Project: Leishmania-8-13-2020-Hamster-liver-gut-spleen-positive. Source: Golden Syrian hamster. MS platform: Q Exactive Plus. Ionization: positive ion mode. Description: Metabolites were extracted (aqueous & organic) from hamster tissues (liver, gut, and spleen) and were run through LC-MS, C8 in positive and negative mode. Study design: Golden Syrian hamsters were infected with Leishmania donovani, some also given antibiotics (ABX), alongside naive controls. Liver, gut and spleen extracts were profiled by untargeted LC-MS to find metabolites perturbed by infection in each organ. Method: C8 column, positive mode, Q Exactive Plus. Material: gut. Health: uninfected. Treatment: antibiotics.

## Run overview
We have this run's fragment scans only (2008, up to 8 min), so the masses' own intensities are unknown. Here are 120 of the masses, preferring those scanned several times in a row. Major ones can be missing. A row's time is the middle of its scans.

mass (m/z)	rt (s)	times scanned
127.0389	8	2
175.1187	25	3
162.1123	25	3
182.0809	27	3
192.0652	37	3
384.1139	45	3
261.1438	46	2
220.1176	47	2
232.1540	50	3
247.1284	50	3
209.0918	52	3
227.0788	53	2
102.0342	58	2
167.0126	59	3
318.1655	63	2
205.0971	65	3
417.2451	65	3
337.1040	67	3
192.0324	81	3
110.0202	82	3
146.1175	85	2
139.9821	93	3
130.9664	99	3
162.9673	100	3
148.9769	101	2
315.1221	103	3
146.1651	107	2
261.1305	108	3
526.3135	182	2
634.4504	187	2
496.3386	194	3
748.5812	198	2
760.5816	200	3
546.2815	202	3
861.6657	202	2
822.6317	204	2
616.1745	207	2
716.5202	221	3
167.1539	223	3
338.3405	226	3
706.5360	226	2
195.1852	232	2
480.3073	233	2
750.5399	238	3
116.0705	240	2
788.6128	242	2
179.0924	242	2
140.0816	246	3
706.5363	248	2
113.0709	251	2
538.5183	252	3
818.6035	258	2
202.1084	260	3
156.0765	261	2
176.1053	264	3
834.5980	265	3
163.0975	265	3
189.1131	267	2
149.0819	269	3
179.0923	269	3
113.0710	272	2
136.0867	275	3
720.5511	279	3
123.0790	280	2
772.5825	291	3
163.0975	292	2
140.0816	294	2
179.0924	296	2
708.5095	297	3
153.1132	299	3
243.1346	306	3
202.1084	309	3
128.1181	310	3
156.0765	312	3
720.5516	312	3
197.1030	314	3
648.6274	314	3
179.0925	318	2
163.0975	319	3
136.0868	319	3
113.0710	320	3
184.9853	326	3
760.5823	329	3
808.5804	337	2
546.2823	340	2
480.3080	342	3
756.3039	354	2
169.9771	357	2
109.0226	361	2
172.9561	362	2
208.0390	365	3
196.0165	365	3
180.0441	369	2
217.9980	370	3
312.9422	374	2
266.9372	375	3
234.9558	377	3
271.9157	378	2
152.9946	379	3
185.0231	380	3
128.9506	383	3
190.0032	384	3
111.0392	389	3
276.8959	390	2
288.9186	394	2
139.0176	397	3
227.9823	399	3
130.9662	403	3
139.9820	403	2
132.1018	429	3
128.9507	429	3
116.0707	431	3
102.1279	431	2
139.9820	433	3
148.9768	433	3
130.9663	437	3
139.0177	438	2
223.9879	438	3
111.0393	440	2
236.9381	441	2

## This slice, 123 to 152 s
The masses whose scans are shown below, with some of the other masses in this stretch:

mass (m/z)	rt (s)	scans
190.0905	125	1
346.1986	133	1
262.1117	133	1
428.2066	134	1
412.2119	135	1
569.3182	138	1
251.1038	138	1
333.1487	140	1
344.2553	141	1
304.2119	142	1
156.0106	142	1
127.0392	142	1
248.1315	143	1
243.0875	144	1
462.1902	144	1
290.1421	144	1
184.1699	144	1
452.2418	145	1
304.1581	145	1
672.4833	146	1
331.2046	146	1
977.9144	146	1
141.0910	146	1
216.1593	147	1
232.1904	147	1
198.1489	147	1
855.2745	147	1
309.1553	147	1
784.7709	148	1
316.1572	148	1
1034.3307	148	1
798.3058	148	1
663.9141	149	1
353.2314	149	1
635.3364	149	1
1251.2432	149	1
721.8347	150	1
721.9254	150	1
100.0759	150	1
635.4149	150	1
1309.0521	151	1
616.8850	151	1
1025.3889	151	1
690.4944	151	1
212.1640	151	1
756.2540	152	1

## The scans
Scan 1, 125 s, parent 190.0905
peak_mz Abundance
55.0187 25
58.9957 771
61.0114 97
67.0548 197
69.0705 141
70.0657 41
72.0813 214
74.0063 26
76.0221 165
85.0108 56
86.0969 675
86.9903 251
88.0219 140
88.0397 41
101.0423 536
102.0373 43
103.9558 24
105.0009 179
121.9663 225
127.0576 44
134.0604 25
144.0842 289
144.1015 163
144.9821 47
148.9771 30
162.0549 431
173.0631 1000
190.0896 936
Ion C8H16NO2S+, likely [M+H]+ of C8H15NO2S; structure open. Likely class: Carboxylic acids and derivatives.
Possible structures for C8H15NO2S [M+H]+ (probability):
- 2-(2-methylpropyl)-1,3-thiazolidine-4-carboxylic acid, CC(C)CC1NC(C(=O)O)CS1: 0.35
- 2-butyl-1,3-thiazolidine-4-carboxylic acid, CCCCC1NC(C(=O)O)CS1: 0.17
- 2-butan-2-yl-1,3-thiazolidine-4-carboxylic acid, CCC(C)C1NC(C(=O)O)CS1: 0.03
- not listed: 0.45
Annotated peaks:
- m/z 58.9957 C2H3S+
- m/z 61.0114 C2H5S+
- m/z 67.0548 C5H7+
- m/z 69.0705 C5H9+
- m/z 70.0657 C4H8N+
- m/z 72.0813 C4H10N+
- m/z 76.0221 C2H6NS+
- m/z 85.0108 C4H5S+
- m/z 86.0969 C5H12N+
- m/z 86.9903 C3H3OS+
- m/z 88.0219 C3H6NS+
- m/z 88.0397 C3H6NO2+
- m/z 101.0423 C5H9S+ (C3H7NO2 lost)
- m/z 102.0373 C4H8NS+ (C4H8O2 lost)
- m/z 105.0009 C3H5O2S+ (C5H11N lost)
- m/z 127.0576 C7H11S+ (CH5NO2 lost)
- m/z 144.0842 C7H14NS+ (CH2O2 lost)
- m/z 144.1015 C7H14NO2+ (CH2S lost)
- m/z 173.0631 C8H13O2S+ (NH3 lost)
- m/z 190.0896 C8H16NO2S+ (precursor)

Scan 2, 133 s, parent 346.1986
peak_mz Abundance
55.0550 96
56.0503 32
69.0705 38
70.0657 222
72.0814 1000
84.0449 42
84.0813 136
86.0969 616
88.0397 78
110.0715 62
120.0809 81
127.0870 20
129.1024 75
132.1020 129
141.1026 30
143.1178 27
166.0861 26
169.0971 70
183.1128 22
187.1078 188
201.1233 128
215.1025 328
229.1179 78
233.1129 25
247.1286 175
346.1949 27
Ion C15H28N3O6+, likely [M+H]+ of C15H27N3O6; structure open. Likely class: Polypeptides.
Possible structures for C15H27N3O6 [M+H]+ (probability):
- Val-Asp-Ile, CCC(C)C(NC(=O)C(CC(=O)O)NC(=O)C(N)C(C)C)C(=O)O: 0.09
- Val-Asp-Leu, CC(C)CC(NC(=O)C(CC(=O)O)NC(=O)C(N)C(C)C)C(=O)O: 0.07
- not listed: 0.84
Annotated peaks:
- m/z 55.0550 C4H7+
- m/z 70.0657 C4H8N+
- m/z 72.0814 C4H10N+
- m/z 84.0449 C4H6NO+
- m/z 84.0813 C5H10N+
- m/z 86.0969 C5H12N+
- m/z 88.0397 C3H6NO2+
- m/z 110.0715 C5H8N3+
- m/z 120.0809 C8H10N+
- m/z 129.1024 C6H13N2O+
- m/z 132.1020 C6H14NO2+
- m/z 169.0971 C8H13N2O2+
- m/z 187.1078 C8H15N2O3+
- m/z 201.1233 C9H17N2O3+
- m/z 215.1025 C9H15N2O4+
- m/z 229.1179 C10H17N2O4+
- m/z 247.1286 C10H19N2O5+ (C5H9NO lost)
- m/z 346.1949 C15H28N3O6+ (precursor)

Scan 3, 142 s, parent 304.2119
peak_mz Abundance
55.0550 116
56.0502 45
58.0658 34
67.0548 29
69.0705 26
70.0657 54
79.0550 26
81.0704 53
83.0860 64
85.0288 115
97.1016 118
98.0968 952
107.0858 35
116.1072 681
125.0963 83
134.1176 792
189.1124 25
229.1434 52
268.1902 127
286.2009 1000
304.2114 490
Ion C15H30NO5+, likely [M+H]+ of C15H29NO5; structure open. Likely class: Fatty Acyls.
Possible structures for C15H29NO5 [M+H]+ (probability):
- CC(O)CN(CC(C)O)C(=O)CCCCCCCC(=O)O (in silico): 0.21
- not listed: 0.79
Annotated peaks:
- m/z 55.0550 C4H7+
- m/z 56.0502 C3H6N+
- m/z 70.0657 C4H8N+
- m/z 81.0704 C6H9+
- m/z 83.0860 C6H11+
- m/z 85.0288 C4H5O2+
- m/z 97.1016 C7H13+
- m/z 98.0968 C6H12N+
- m/z 116.1072 C6H14NO+
- m/z 125.0963 C8H13O+
- m/z 134.1176 C6H16NO2+
- m/z 229.1434 C12H21O4+ (C3H9NO lost)
- m/z 268.1902 C15H26NO3+ (2 H2O lost)
- m/z 286.2009 C15H28NO4+ (H2O lost)
- m/z 304.2114 C15H30NO5+ (precursor)

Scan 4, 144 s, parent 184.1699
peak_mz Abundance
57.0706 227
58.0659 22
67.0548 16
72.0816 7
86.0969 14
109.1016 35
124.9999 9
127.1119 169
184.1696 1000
The ion is C11H22NO+.
Annotated peaks:
- m/z 57.0706 C4H9+
- m/z 58.0659 C3H8N+
- m/z 67.0548 C5H7+
- m/z 86.0969 C5H12N+ (C6H10O lost)
- m/z 109.1016 C8H13+ (C3H9NO lost)
- m/z 127.1119 C8H15O+ (C3H7N lost)
- m/z 184.1696 C11H22NO+ (precursor)

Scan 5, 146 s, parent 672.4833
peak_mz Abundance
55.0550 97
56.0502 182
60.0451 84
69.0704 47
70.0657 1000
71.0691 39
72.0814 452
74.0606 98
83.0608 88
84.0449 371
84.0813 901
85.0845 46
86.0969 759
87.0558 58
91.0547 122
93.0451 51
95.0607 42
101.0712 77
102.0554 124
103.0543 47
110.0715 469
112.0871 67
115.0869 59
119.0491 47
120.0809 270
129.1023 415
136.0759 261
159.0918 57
Small ions: 159.0918 C10H11N2+, 120.0809 C8H10N+, 115.0869 C5H11N2O+, 112.0871 C5H10N3+, 110.0715 C5H8N3+, 102.0554 C4H8NO2+, 101.0712 C4H9N2O+, 93.0451 C5H5N2+, 91.0547 C7H7+, 87.0558 C3H7N2O+, 86.0969 C5H12N+, 84.0813 C5H10N+, 84.0449 C4H6NO+, 83.0608 C4H7N2+, 74.0606 C3H8NO+, 72.0814 C4H10N+, 70.0657 C4H8N+, 60.0451 C2H6NO+, 56.0502 C3H6N+, 55.0550 C4H7+. No confident formula. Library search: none.

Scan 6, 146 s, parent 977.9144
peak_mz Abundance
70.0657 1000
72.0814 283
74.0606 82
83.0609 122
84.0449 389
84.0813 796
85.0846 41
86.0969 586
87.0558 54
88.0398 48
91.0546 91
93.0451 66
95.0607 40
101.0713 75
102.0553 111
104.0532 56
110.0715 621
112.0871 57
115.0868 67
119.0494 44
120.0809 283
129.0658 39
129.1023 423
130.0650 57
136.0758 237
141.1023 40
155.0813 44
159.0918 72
Small ions: 159.0918 C10H11N2+, 130.0650 C9H8N+, 120.0809 C8H10N+, 115.0868 C5H11N2O+, 112.0871 C5H10N3+, 110.0715 C5H8N3+, 102.0553 C4H8NO2+, 101.0713 C4H9N2O+, 93.0451 C5H5N2+, 91.0546 C7H7+, 87.0558 C3H7N2O+, 86.0969 C5H12N+, 84.0813 C5H10N+, 84.0449 C4H6NO+, 83.0609 C4H7N2+, 74.0606 C3H8NO+, 72.0814 C4H10N+, 70.0657 C4H8N+. No confident formula. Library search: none.

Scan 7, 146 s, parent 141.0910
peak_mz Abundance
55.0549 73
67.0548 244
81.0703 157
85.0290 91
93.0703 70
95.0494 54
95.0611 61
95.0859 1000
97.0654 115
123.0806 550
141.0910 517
The ion is C8H13O2+.
Annotated peaks:
- m/z 55.0549 C4H7+ (C4H6O2 lost)
- m/z 67.0548 C5H7+ (C3H6O2 lost)
- m/z 81.0703 C6H9+ (C2H4O2 lost)
- m/z 85.0290 C4H5O2+ (C4H8 lost)
- m/z 93.0703 C7H9+ (CH4O2 lost)
- m/z 95.0494 C6H7O+ (C2H6O lost)
- m/z 95.0859 C7H11+ (CH2O2 lost)
- m/z 97.0654 C6H9O+ (C2H4O lost)
- m/z 123.0806 C8H11O+ (H2O lost)
- m/z 141.0910 C8H13O2+ (precursor)

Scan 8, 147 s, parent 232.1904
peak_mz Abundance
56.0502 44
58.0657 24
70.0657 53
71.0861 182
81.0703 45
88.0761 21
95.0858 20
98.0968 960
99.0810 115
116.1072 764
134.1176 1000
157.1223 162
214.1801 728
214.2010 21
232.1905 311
Ion C12H26NO3+, likely [M+H]+ of C12H25NO3; structure open.
Possible structures for C12H25NO3 [M+H]+ (probability):
- N,N-bis(2-hydroxypropyl)hexanamide, CCCCCC(=O)N(CC(C)O)CC(C)O (in silico): 0.15
- N,N-bis(3-hydroxypropyl)hexanamide, CCCCCC(=O)N(CCCO)CCCO: 0.04
- not listed: 0.81
Annotated peaks:
- m/z 56.0502 C3H6N+
- m/z 70.0657 C4H8N+
- m/z 71.0861 C5H11+
- m/z 81.0703 C6H9+
- m/z 98.0968 C6H12N+
- m/z 99.0810 C6H11O+
- m/z 116.1072 C6H14NO+
- m/z 134.1176 C6H16NO2+ (C6H10O lost)
- m/z 157.1223 C9H17O2+ (C3H9NO lost)
- m/z 214.1801 C12H24NO2+ (H2O lost)
- m/z 232.1905 C12H26NO3+ (precursor)

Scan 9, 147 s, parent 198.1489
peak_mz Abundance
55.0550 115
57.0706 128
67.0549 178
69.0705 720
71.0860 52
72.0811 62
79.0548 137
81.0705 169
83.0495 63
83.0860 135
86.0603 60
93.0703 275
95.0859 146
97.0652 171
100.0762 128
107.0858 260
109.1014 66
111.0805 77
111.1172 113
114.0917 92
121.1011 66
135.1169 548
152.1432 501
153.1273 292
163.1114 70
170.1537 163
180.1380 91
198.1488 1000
The ion is C11H20NO2+.
Annotated peaks:
- m/z 55.0550 C4H7+
- m/z 57.0706 C4H9+
- m/z 67.0549 C5H7+
- m/z 69.0705 C5H9+
- m/z 71.0860 C5H11+
- m/z 72.0811 C4H10N+
- m/z 79.0548 C6H7+
- m/z 81.0705 C6H9+
- m/z 83.0495 C5H7O+
- m/z 83.0860 C6H11+
- m/z 86.0603 C4H8NO+
- m/z 93.0703 C7H9+
- m/z 95.0859 C7H11+
- m/z 97.0652 C6H9O+
- m/z 100.0762 C5H10NO+ (C6H10O lost)
- m/z 107.0858 C8H11+ (C3H9NO2 lost)
- m/z 109.1014 C8H13+ (C3H7NO2 lost)
- m/z 111.0805 C7H11O+ (C4H9NO lost)
- m/z 111.1172 C8H15+ (C3H5NO2 lost)
- m/z 114.0917 C6H12NO+ (C5H8O lost)
- m/z 121.1011 C9H13+ (C2H7NO2 lost)
- m/z 135.1169 C10H15+ (CH5NO2 lost)
- m/z 152.1432 C10H18N+ (CH2O2 lost)
- m/z 153.1273 C10H17O+ (CH3NO lost)
- m/z 163.1114 C11H15O+ (H2O + NH3 lost)
- m/z 170.1537 C10H20NO+ (CO lost)
- m/z 180.1380 C11H18NO+ (H2O lost)
- m/z 198.1488 C11H20NO2+ (precursor)

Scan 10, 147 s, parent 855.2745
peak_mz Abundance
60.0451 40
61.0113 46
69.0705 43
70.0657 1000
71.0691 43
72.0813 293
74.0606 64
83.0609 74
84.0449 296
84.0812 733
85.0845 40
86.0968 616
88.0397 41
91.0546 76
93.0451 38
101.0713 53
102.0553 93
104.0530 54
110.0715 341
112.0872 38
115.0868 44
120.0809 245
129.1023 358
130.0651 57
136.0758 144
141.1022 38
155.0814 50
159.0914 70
Small ions: 159.0914 C10H11N2+, 130.0651 C9H8N+, 120.0809 C8H10N+, 110.0715 C5H8N3+, 102.0553 C4H8NO2+, 101.0713 C4H9N2O+, 91.0546 C7H7+, 86.0968 C5H12N+, 84.0812 C5H10N+, 84.0449 C4H6NO+, 83.0609 C4H7N2+, 74.0606 C3H8NO+, 72.0813 C4H10N+, 70.0657 C4H8N+. No confident formula. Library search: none.

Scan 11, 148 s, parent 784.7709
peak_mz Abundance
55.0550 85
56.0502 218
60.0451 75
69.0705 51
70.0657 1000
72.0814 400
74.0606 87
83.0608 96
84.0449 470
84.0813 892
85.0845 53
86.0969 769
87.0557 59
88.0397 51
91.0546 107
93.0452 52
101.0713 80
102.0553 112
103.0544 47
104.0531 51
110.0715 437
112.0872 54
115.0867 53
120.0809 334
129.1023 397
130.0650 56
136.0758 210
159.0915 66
Small ions: 159.0915 C10H11N2+, 130.0650 C9H8N+, 120.0809 C8H10N+, 115.0867 C5H11N2O+, 112.0872 C5H10N3+, 110.0715 C5H8N3+, 102.0553 C4H8NO2+, 101.0713 C4H9N2O+, 93.0452 C5H5N2+, 91.0546 C7H7+, 88.0397 C3H6NO2+, 87.0557 C3H7N2O+, 86.0969 C5H12N+, 84.0813 C5H10N+, 84.0449 C4H6NO+, 83.0608 C4H7N2+, 74.0606 C3H8NO+, 72.0814 C4H10N+, 70.0657 C4H8N+, 69.0705 C5H9+, 60.0451 C2H6NO+, 56.0502 C3H6N+, 55.0550 C4H7+. No confident formula. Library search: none.

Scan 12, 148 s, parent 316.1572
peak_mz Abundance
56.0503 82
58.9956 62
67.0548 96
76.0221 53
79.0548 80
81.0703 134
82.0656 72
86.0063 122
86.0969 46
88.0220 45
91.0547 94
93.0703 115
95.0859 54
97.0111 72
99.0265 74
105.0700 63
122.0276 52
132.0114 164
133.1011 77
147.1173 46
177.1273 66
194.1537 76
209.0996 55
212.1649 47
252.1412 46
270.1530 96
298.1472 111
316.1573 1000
Ion C15H26NO4S+, likely [M+H]+ of C15H25NO4S; structure open. Likely class: Carboxylic acids and derivatives.
Possible structures for C15H25NO4S [M+H]+ (probability):
- O=C(O)CCCCCCC=CCCC1NC(C(=O)O)CS1 (in silico): 0.11
- not listed: 0.89
Annotated peaks:
- m/z 56.0503 C3H6N+
- m/z 58.9956 C2H3S+
- m/z 67.0548 C5H7+
- m/z 76.0221 C2H6NS+
- m/z 79.0548 C6H7+
- m/z 81.0703 C6H9+
- m/z 82.0656 C5H8N+
- m/z 86.0063 C3H4NS+
- m/z 86.0969 C5H12N+
- m/z 88.0220 C3H6NS+
- m/z 91.0547 C7H7+
- m/z 93.0703 C7H9+
- m/z 95.0859 C7H11+
- m/z 97.0111 C5H5S+
- m/z 99.0265 C5H7S+
- m/z 105.0700 C8H9+
- m/z 122.0276 C3H8NO2S+
- m/z 132.0114 C4H6NO2S+
- m/z 133.1011 C10H13+
- m/z 147.1173 C11H15+
- m/z 177.1273 C12H17O+
- m/z 194.1537 C12H20NO+
- m/z 209.0996 C12H17OS+
- m/z 212.1649 C12H22NO2+
- m/z 252.1412 C14H22NOS+ (CH2O2 + H2O lost)
- m/z 270.1530 C14H24NO2S+ (CH2O2 lost)
- m/z 298.1472 C15H24NO3S+ (H2O lost)
- m/z 316.1573 C15H26NO4S+ (precursor)

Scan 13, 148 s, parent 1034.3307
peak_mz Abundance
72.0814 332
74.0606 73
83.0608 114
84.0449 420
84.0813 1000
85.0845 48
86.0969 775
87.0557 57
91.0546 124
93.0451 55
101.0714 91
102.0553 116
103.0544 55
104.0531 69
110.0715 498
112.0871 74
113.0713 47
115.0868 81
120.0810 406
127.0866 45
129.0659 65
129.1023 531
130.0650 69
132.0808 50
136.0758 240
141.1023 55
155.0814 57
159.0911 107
Small ions: 132.0808 C9H10N+, 130.0650 C9H8N+, 129.0659 C5H9N2O2+, 120.0810 C8H10N+, 115.0868 C5H11N2O+, 112.0871 C5H10N3+, 110.0715 C5H8N3+, 103.0544 C8H7+, 102.0553 C4H8NO2+, 101.0714 C4H9N2O+, 93.0451 C5H5N2+, 91.0546 C7H7+, 87.0557 C3H7N2O+, 86.0969 C5H12N+, 84.0813 C5H10N+, 84.0449 C4H6NO+, 83.0608 C4H7N2+, 74.0606 C3H8NO+, 72.0814 C4H10N+. No confident formula. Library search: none.

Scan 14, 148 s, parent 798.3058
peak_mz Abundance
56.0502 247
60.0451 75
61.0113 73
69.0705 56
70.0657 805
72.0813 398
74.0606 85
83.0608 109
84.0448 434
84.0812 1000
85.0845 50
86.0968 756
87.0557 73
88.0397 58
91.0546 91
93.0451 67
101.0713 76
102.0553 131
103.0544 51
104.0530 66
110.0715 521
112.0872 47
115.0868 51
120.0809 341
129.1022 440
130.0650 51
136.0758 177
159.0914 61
Small ions: 159.0914 C10H11N2+, 130.0650 C9H8N+, 120.0809 C8H10N+, 115.0868 C5H11N2O+, 110.0715 C5H8N3+, 103.0544 C8H7+, 102.0553 C4H8NO2+, 101.0713 C4H9N2O+, 93.0451 C5H5N2+, 91.0546 C7H7+, 88.0397 C3H6NO2+, 87.0557 C3H7N2O+, 86.0968 C5H12N+, 84.0812 C5H10N+, 84.0448 C4H6NO+, 83.0608 C4H7N2+, 74.0606 C3H8NO+, 72.0813 C4H10N+, 70.0657 C4H8N+, 69.0705 C5H9+, 60.0451 C2H6NO+, 56.0502 C3H6N+. No confident formula. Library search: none.

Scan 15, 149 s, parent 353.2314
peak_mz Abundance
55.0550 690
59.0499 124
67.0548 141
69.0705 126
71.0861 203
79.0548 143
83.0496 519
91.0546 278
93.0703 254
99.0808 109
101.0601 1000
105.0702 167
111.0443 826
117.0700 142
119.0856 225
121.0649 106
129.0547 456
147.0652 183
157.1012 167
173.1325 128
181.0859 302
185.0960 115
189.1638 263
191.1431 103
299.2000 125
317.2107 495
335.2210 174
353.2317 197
The ion is C20H33O5+.
Annotated peaks:
- m/z 55.0550 C4H7+
- m/z 59.0499 C3H7O+
- m/z 67.0548 C5H7+
- m/z 69.0705 C5H9+
- m/z 71.0861 C5H11+
- m/z 79.0548 C6H7+
- m/z 83.0496 C5H7O+
- m/z 91.0546 C7H7+
- m/z 93.0703 C7H9+
- m/z 99.0808 C6H11O+
- m/z 101.0601 C5H9O2+
- m/z 105.0702 C8H9+
- m/z 111.0443 C6H7O2+
- m/z 117.0700 C9H9+
- m/z 119.0856 C9H11+
- m/z 121.0649 C8H9O+
- m/z 129.0547 C6H9O3+
- m/z 147.0652 C6H11O4+
- m/z 157.1012 C12H13+
- m/z 173.1325 C13H17+
- m/z 181.0859 C10H13O3+
- m/z 185.0960 C13H13O+
- m/z 189.1638 C14H21+
- m/z 191.1431 C13H19O+
- m/z 299.2000 C20H27O2+ (3 H2O lost)
- m/z 317.2107 C20H29O3+ (2 H2O lost)
- m/z 335.2210 C20H31O4+ (H2O lost)
- m/z 353.2317 C20H33O5+ (precursor)

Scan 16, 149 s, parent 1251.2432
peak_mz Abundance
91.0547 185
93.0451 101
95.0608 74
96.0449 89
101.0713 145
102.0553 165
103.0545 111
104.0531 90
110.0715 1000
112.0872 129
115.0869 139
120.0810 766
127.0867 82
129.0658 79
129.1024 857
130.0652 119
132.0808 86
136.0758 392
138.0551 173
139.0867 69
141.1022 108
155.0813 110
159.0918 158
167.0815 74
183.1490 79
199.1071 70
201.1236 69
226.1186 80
Small ions: 159.0918 C10H11N2+, 132.0808 C9H10N+, 130.0652 C9H8N+, 129.0658 C5H9N2O2+, 120.0810 C8H10N+, 115.0869 C5H11N2O+, 112.0872 C5H10N3+, 110.0715 C5H8N3+, 103.0545 C8H7+, 102.0553 C4H8NO2+, 101.0713 C4H9N2O+, 96.0449 C5H6NO+, 95.0608 C5H7N2+, 93.0451 C5H5N2+, 91.0547 C7H7+. No confident formula. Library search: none.

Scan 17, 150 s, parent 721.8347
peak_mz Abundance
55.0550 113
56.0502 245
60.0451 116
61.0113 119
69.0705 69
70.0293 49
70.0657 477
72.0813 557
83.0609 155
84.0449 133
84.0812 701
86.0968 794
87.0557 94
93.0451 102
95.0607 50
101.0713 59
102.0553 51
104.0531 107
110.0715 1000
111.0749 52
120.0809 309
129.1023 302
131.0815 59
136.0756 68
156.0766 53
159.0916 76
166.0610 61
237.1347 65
Small ions: 159.0916 C10H11N2+, 156.0766 C6H10N3O2+, 131.0815 C5H11N2O2+, 120.0809 C8H10N+, 110.0715 C5H8N3+, 102.0553 C4H8NO2+, 101.0713 C4H9N2O+, 95.0607 C5H7N2+, 93.0451 C5H5N2+, 87.0557 C3H7N2O+, 86.0968 C5H12N+, 84.0812 C5H10N+, 84.0449 C4H6NO+, 83.0609 C4H7N2+, 72.0813 C4H10N+, 70.0657 C4H8N+, 69.0705 C5H9+, 60.0451 C2H6NO+, 56.0502 C3H6N+, 55.0550 C4H7+. No confident formula. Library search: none.

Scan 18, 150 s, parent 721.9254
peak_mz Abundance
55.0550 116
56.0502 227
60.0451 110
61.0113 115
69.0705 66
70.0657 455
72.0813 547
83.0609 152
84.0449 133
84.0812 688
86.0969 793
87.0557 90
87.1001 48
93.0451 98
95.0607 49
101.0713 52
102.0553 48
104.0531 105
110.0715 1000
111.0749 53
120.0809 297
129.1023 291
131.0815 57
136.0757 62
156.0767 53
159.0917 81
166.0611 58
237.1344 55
Small ions: 159.0917 C10H11N2+, 156.0767 C6H10N3O2+, 131.0815 C5H11N2O2+, 120.0809 C8H10N+, 110.0715 C5H8N3+, 101.0713 C4H9N2O+, 93.0451 C5H5N2+, 87.0557 C3H7N2O+, 86.0969 C5H12N+, 84.0812 C5H10N+, 84.0449 C4H6NO+, 83.0609 C4H7N2+, 72.0813 C4H10N+, 70.0657 C4H8N+, 69.0705 C5H9+, 60.0451 C2H6NO+, 56.0502 C3H6N+, 55.0550 C4H7+. No confident formula. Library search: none.

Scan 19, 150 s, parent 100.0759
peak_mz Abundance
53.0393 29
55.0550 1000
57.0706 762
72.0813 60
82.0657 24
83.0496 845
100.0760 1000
The ion is C5H10NO+.
Annotated peaks:
- m/z 55.0550 C4H7+ (CH3NO lost)
- m/z 57.0706 C4H9+ (HNCO lost)
- m/z 72.0813 C4H10N+ (CO lost)
- m/z 83.0496 C5H7O+ (NH3 lost)
- m/z 100.0760 C5H10NO+ (precursor)

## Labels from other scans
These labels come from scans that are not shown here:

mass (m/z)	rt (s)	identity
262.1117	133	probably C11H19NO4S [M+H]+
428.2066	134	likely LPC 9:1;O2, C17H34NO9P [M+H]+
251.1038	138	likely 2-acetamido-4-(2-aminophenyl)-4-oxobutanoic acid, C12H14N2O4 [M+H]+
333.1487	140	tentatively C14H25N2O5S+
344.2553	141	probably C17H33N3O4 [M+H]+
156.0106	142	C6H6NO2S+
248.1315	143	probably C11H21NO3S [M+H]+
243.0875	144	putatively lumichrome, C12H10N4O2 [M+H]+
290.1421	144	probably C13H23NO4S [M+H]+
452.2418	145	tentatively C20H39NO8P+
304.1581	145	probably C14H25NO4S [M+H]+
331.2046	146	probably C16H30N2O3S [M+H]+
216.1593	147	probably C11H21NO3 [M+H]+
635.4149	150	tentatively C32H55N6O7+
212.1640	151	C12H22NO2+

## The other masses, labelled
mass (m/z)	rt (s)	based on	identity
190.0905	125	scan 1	probably C8H15NO2S [M+H]+
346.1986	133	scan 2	probably C15H27N3O6 [M+H]+
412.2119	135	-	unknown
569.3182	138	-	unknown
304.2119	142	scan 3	probably C15H29NO5 [M+H]+
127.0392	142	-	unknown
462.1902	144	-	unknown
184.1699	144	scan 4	C11H22NO+
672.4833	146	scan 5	unknown
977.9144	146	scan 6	unknown
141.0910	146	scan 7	C8H13O2+
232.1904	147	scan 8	probably C12H25NO3 [M+H]+
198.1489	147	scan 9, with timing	probably [M+H-H2O]+ of the molecule that gives 216.1593 (C11H21NO3)
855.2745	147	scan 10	unknown
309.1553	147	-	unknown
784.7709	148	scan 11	unknown
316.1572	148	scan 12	probably C15H25NO4S [M+H]+
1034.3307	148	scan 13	unknown
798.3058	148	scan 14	unknown
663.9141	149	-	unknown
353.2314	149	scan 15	C20H33O5+
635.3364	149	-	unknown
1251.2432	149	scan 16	unknown
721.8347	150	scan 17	unknown
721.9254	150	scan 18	unknown
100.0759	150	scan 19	C5H10NO+
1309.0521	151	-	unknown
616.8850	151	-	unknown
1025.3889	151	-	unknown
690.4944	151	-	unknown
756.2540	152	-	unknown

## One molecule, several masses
- At 147 s, 2 masses probably come from one molecule, C11H21NO3: 216.1593 [M+H]+ and 198.1489 [M+H-H2O]+.